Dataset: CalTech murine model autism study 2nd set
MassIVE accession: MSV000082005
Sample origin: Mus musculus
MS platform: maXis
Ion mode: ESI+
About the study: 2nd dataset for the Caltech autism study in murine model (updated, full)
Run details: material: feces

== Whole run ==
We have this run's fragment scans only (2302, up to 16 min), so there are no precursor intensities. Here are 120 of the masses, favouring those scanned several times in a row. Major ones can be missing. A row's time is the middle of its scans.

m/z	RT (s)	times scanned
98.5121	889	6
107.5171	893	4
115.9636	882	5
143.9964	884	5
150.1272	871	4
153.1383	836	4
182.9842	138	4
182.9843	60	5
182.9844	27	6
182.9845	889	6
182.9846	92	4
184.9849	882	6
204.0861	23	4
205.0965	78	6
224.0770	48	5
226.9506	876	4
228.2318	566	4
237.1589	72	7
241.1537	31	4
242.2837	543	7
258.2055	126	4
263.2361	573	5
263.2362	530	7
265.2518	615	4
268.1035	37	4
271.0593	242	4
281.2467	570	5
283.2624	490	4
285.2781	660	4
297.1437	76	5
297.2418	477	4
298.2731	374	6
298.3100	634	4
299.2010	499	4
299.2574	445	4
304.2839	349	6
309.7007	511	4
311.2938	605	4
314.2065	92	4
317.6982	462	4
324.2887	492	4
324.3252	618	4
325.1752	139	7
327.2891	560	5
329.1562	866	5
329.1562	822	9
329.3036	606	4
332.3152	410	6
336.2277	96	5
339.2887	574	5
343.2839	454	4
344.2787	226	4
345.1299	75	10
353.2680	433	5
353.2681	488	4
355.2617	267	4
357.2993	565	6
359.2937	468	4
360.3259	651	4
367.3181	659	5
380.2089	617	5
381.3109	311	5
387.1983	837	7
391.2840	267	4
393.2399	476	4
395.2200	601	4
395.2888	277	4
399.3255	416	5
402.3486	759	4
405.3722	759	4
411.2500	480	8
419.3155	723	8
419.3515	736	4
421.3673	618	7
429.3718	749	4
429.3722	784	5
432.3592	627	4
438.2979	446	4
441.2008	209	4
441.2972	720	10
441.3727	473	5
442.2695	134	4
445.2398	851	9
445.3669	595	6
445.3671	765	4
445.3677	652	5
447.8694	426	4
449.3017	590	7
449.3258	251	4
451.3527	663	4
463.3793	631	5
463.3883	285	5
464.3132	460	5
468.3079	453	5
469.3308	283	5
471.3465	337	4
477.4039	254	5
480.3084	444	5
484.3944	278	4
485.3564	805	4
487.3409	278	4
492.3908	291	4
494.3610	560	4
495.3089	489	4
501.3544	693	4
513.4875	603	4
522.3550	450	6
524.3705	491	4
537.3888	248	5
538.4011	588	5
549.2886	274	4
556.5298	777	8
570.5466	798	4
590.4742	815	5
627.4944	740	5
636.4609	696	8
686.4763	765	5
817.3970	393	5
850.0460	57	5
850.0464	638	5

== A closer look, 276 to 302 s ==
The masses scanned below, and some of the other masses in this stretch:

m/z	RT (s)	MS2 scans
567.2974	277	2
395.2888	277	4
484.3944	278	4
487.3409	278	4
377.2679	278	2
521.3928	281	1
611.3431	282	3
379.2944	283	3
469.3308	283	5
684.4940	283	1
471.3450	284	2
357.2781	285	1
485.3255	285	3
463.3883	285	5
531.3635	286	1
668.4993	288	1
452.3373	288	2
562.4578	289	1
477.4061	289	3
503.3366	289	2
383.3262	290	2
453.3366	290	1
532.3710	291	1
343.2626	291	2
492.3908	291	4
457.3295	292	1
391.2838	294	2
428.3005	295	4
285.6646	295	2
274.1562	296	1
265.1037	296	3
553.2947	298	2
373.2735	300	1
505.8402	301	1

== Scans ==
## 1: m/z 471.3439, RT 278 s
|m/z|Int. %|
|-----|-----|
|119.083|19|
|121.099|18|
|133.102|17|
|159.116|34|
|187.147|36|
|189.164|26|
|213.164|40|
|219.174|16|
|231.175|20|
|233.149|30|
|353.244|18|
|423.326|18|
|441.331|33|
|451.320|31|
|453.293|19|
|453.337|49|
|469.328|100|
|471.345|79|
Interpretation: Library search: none. Ranked ion formulas (unconfirmed): C30H47O4+, score 0.62. Under C30H47O4+: peaks explained: 453.337 C30H45O3+, 441.331 C29H45O3+, 423.326 C29H43O2+, 353.244 C24H33O2+, 219.174 C15H23O+, 213.164 C16H21+, 189.164 C14H21+, 187.147 C14H19+, 159.116 C12H15+. Neutral losses: CH2O to 441.331.

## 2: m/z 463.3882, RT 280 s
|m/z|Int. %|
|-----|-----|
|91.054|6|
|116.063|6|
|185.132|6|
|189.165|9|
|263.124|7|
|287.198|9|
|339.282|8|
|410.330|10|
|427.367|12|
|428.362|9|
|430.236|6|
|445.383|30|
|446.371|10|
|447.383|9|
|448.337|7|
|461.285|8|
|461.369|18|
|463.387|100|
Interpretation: Ion formula probably C28H51N2O3+. This scan alone may not settle the call.

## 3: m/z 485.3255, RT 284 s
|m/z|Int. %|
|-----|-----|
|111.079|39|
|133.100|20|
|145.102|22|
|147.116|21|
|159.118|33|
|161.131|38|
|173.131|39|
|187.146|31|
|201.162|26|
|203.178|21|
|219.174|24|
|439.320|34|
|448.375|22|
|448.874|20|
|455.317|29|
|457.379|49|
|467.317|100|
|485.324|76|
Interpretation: Likely formula C30H44O5 ([M+H]+, ion C30H45O5+). (p = 0.79).
Fragment ions:
111.079 C7H11O+
133.100 C10H13+
147.116 C11H15+
161.131 C12H17+
173.131 C13H17+
187.146 C14H19+
201.162 C15H21+
203.178 C15H23+
219.174 C15H23O+
439.320 C29H43O3+ (CH2O2 lost)
455.317 C29H43O4+ (CH2O lost)
467.317 C30H43O4+ (H2O lost)
485.324 precursor

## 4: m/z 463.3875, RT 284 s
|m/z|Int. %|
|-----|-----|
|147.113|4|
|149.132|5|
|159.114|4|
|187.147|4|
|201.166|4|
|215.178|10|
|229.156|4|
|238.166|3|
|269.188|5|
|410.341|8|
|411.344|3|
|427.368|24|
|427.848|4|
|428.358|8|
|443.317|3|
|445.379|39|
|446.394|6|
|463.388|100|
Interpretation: Ion formula probably C28H51N2O3+. (p = 0.83).
Candidates for C28H50N2O3 [M+H]+, with the chance of each:
CC(CCC(=O)NCCN(C)C)C1CCC2C3CCC4CC(O)CCC4(C)C3CC(O)C12C: 6%
CC(CCC(=O)NCCCCN)C1CCC2C3CC(O)C4CC(O)CCC4(C)C3CCC12C (in silico): 4%
CC(CCC(=O)NCCN(C)C)C1CCC2C3C(O)CC4CC(O)CCC4(C)C3CCC12C: 3%
not listed: 87%
Fragment ions:
147.113 C6H15N2O2+
149.132 C11H17+
187.147 C14H19+
215.178 C16H23+
410.341 C28H44NO+ (2 H2O + NH3 lost)
427.368 C28H47N2O+ (2 H2O lost)
445.379 C28H49N2O2+ (H2O lost)
463.388 precursor

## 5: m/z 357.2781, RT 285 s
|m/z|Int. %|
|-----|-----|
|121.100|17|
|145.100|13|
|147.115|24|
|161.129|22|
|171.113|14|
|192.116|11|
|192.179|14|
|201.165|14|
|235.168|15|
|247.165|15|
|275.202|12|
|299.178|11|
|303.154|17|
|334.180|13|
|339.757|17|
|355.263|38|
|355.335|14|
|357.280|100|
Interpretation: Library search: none. No confident formula.

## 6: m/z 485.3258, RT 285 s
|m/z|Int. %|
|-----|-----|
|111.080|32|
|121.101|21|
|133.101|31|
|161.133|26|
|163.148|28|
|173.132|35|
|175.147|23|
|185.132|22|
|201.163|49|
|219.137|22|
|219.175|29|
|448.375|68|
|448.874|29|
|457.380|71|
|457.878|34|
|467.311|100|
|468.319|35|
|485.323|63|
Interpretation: Likely formula C30H44O5 ([M+H]+, ion C30H45O5+). (p = 0.78).
Fragment ions:
111.080 C7H11O+
121.101 C9H13+
133.101 C10H13+
163.148 C12H19+
173.132 C13H17+
175.147 C13H19+
185.132 C14H17+
201.163 C15H21+
219.137 C14H19O2+
219.175 C15H23O+
467.311 C30H43O4+ (H2O lost)
468.319 C30H44O4+•
485.323 precursor

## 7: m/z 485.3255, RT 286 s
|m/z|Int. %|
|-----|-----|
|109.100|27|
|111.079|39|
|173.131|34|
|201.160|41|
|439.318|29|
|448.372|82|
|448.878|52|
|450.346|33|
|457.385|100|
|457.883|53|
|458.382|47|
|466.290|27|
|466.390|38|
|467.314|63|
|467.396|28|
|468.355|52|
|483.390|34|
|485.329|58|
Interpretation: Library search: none. No confident formula. Neutral losses: H2O to 467.314, CH2O2 to 439.318. Fragments with one fitting formula: 109.100 C8H13+.

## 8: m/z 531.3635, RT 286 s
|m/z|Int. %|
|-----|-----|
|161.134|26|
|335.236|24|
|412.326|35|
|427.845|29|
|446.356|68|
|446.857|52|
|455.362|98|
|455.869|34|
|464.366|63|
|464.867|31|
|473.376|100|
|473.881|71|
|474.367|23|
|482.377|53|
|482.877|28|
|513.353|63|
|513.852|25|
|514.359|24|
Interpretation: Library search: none. No confident formula. Neutral losses: H2O to 513.353.

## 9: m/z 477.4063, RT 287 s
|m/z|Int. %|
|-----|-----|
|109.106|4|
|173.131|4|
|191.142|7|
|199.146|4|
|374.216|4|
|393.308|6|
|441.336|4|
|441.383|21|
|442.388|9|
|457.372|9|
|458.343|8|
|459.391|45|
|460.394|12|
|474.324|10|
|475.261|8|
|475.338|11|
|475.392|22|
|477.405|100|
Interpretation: Ion formula probably C29H53N2O3+. (p = 0.74).
Fragment ions:
173.131 C13H17+
191.142 C13H19O+
199.146 C15H19+
393.308 C23H41N2O3+ (C6H12 lost)
441.383 C29H49N2O+ (2 H2O lost)
459.391 C29H51N2O2+ (H2O lost)
477.405 precursor

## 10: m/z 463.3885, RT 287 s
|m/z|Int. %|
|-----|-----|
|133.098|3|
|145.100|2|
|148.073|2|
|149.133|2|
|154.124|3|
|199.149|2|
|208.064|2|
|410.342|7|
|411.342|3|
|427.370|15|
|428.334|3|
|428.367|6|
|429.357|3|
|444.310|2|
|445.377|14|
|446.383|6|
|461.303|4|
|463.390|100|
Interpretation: Ion formula probably C28H51N2O3+. (p = 0.89).
Fragment ions:
145.100 C11H13+
149.133 C11H17+
199.149 C15H19+
410.342 C28H44NO+ (2 H2O + NH3 lost)
427.370 C28H47N2O+ (2 H2O lost)
429.357 C28H47NO2+•
445.377 C28H49N2O2+ (H2O lost)
463.390 precursor

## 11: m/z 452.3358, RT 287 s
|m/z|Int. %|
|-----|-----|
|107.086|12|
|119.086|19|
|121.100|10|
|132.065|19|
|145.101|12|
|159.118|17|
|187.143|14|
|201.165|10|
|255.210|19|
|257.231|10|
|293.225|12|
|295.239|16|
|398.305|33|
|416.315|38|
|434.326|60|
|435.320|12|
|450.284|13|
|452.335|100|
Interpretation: Composition C26H46NO5+; not identified further.

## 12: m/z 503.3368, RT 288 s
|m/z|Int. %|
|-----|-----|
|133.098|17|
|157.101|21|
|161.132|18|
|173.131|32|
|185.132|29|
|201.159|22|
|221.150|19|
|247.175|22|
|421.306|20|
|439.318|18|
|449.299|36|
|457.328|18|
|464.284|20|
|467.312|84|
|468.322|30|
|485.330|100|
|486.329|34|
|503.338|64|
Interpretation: Likely formula C30H46O6 ([M+H]+, ion C30H47O6+). (p = 0.85).
Fragment ions:
157.101 C12H13+
161.132 C12H17+
173.131 C13H17+
185.132 C14H17+
421.306 C29H41O2+
439.318 C29H43O3+ (CH2O2 + H2O lost)
457.328 C29H45O4+ (CH2O2 lost)
467.312 C30H43O4+ (2 H2O lost)
468.322 C30H44O4+•
486.329 C30H46O5+•
503.338 precursor

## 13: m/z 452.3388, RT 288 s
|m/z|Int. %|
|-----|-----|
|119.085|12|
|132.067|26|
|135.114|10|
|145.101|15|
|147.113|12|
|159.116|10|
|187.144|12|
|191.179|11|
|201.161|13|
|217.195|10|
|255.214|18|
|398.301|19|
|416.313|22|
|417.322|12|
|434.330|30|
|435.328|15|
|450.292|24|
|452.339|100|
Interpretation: Ion formula probably C26H46NO5+.

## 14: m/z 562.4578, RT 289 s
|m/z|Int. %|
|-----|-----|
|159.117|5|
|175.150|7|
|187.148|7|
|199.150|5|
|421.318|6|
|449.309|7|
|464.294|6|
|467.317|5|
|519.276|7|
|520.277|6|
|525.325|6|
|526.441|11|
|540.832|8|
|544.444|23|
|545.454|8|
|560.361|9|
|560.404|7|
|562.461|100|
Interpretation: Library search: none. No confident formula. Neutral losses: H2O to 544.444. Fragments with one fitting formula: 159.117 C12H15+.

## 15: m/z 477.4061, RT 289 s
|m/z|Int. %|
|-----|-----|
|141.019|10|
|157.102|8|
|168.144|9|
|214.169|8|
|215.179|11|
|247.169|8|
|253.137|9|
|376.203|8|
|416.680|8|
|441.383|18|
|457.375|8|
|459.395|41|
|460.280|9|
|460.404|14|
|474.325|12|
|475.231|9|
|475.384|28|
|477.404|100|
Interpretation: Composition C29H53N2O3+; not identified further. This scan alone may not settle the call.

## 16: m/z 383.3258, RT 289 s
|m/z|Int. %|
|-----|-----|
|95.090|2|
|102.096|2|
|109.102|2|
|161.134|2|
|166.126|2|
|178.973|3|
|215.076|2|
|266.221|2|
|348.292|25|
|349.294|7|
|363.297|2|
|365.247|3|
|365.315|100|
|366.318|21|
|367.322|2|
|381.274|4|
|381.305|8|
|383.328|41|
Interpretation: Likely formula C22H42N2O3 ([M+H]+, ion C22H43N2O3+). (p = 0.93).
Fragment ions:
365.315 C22H41N2O2+ (H2O lost)
383.328 precursor

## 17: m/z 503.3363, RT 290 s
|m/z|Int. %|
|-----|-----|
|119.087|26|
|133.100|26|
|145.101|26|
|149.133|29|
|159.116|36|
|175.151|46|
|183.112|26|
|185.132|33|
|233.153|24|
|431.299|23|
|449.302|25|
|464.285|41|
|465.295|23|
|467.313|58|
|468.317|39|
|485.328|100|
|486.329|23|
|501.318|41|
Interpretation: Composition C30H47O6+; not identified further.

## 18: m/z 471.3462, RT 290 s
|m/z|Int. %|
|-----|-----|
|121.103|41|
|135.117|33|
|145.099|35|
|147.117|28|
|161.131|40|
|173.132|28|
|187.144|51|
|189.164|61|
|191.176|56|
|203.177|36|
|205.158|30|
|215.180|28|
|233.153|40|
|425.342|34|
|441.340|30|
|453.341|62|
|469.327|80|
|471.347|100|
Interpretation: Likely formula C30H46O4 ([M+H]+, ion C30H47O4+).

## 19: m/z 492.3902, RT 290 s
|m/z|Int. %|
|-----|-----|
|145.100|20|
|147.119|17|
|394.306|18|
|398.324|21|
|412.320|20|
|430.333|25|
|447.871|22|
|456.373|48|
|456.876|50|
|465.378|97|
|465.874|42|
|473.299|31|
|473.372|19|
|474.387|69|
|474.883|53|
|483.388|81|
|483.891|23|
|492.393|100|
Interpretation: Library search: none. No confident formula. Neutral losses: HCN to 465.378. Fragments with one fitting formula: 145.100 C11H13+.

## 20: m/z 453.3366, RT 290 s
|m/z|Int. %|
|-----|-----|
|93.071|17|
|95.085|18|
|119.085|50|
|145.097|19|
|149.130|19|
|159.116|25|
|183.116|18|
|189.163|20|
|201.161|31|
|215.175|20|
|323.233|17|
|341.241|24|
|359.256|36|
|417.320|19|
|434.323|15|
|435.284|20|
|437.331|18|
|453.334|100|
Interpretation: Composition C30H45O3+; not identified further.

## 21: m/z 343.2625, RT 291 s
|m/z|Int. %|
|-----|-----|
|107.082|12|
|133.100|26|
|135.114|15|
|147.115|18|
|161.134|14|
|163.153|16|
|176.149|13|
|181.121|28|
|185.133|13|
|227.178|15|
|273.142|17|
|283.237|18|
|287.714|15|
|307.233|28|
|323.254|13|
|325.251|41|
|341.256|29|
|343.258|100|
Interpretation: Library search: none. No confident formula. Neutral losses: H2O to 325.251, HF to 323.254. Fragments with one fitting formula: 133.100 C10H13+.

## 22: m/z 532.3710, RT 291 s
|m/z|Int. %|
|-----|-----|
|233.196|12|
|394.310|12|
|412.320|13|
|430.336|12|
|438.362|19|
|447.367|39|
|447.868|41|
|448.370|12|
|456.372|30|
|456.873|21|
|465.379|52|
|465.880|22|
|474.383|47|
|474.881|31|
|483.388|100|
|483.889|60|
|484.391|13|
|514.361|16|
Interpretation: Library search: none. No confident formula.

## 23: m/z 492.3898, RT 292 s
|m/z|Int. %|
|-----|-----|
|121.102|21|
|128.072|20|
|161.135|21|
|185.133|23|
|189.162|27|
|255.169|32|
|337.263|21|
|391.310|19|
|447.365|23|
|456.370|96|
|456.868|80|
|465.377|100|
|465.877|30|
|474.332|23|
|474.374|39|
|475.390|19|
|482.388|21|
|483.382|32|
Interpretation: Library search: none. No confident formula. Neutral losses: H2O to 474.374, HCN to 465.377, CH3NO to 447.365. Fragments with one fitting formula: 121.102 C9H13+.

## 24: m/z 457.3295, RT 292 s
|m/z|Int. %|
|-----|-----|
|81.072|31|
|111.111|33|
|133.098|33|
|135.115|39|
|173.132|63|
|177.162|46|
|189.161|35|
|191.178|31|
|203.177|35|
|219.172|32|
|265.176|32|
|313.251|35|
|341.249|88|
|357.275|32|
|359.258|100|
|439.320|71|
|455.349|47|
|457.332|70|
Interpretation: Ion formula probably C29H45O4+. This scan alone may not settle the call.

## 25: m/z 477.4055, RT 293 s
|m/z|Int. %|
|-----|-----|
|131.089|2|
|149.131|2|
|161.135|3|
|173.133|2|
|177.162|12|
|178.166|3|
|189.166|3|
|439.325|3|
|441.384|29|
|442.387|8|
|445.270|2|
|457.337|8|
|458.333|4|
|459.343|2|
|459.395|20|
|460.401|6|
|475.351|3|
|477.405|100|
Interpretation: Likely formula C29H52N2O3 ([M+H]+, ion C29H53N2O3+). (p = 0.79).
Fragment ions:
149.131 C11H17+
173.133 C13H17+
177.162 C13H21+
441.384 C29H49N2O+ (2 H2O lost)
459.395 C29H51N2O2+ (H2O lost)
460.401 C29H52N2O2+•
477.405 precursor

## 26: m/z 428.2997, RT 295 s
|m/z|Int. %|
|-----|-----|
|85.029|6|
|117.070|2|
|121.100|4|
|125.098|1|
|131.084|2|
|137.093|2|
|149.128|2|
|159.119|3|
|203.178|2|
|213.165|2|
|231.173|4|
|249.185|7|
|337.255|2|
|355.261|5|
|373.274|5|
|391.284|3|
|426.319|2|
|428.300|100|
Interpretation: Tentatively the lipid CAR 16:2;O2 (C23H41NO6, [M+H]+). This scan alone may not settle the call. (p = 0.61).
Fragment ions:
85.029 C4H5O2+
117.070 C9H9+
121.100 C9H13+
131.084 C10H11+
203.178 C15H23+
231.173 C16H23O+
249.185 C16H25O2+
337.255 C17H37O6+ (C6H5N lost)
428.300 precursor

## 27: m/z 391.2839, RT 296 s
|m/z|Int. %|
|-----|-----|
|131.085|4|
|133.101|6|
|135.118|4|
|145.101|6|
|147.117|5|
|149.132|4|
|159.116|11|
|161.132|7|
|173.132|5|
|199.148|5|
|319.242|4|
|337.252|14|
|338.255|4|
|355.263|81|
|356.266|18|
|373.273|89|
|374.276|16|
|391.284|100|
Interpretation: Composition C24H39O4+; not identified further. (p = 1.00).
Fragment ions:
131.085 C10H11+
133.101 C10H13+
145.101 C11H13+
147.117 C11H15+
149.132 C11H17+
159.116 C12H15+
161.132 C12H17+
173.132 C13H17+
199.148 C15H19+
319.242 C24H31+
337.252 C24H33O+ (3 H2O lost)
355.263 C24H35O2+ (2 H2O lost)
373.273 C24H37O3+ (H2O lost)
391.284 precursor

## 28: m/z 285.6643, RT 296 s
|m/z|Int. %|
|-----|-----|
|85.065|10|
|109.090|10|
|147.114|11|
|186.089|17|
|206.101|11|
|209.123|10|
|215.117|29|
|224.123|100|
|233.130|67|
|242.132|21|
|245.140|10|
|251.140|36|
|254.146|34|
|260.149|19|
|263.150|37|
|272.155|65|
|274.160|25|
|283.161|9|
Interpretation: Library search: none. No confident formula. Fragments with one fitting formula: 85.065 C5H9O+.

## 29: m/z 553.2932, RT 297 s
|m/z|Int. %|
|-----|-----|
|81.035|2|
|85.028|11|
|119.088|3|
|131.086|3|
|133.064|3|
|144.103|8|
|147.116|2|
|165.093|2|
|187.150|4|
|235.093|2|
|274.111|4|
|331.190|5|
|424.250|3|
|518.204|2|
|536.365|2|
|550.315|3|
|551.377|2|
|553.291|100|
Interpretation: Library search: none. No confident formula. Neutral losses: C5H7NO3 to 424.250. Fragments with one fitting formula: 147.116 C11H15+, 131.086 C10H11+, 85.028 C4H5O2+.

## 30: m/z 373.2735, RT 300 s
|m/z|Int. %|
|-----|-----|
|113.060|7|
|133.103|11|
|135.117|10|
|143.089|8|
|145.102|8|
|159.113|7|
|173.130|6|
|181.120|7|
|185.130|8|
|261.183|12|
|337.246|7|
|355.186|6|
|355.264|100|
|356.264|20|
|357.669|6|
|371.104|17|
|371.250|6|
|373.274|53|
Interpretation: Composition C24H37O3+; not identified further. (p = 0.99).
Fragment ions:
113.060 C6H9O2+
135.117 C10H15+
185.130 C14H17+
261.183 C17H25O2+
355.264 C24H35O2+ (H2O lost)
373.274 precursor

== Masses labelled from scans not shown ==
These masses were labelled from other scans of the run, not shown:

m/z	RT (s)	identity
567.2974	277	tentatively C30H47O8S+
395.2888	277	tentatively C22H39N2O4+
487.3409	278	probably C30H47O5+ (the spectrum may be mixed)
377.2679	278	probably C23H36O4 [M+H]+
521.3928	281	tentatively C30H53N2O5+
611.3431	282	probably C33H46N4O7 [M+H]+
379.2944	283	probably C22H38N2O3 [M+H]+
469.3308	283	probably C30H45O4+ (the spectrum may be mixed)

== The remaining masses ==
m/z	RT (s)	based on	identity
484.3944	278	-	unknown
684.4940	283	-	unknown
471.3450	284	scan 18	probably C30H46O4 [M+H]+
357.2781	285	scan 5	unknown
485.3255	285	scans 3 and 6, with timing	probably [M+H-H2O]+ of the molecule that gives 503.3366 (C30H46O6)
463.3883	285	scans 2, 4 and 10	tentatively C28H51N2O3+
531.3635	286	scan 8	unknown
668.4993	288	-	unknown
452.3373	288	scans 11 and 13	probably C26H46NO5+
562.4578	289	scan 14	unknown
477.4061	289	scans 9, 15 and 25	probably C29H52N2O3 [M+H]+
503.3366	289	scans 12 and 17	probably C30H46O6 [M+H]+
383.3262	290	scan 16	probably C22H42N2O3 [M+H]+
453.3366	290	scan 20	probably C30H45O3+
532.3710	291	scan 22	unknown
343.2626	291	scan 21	unknown
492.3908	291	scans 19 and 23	unknown
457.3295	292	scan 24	tentatively C29H45O4+
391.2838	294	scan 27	C24H39O4+
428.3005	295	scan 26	tentatively CAR 16:2;O2, C23H41NO6 [M+H]+
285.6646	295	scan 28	unknown
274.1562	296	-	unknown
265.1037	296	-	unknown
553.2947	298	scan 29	unknown
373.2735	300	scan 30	C24H37O3+
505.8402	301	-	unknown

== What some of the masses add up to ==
- At 289 s, 2 masses probably come from one molecule, C30H46O6: 503.3366 [M+H]+ and 485.3255 [M+H-H2O]+.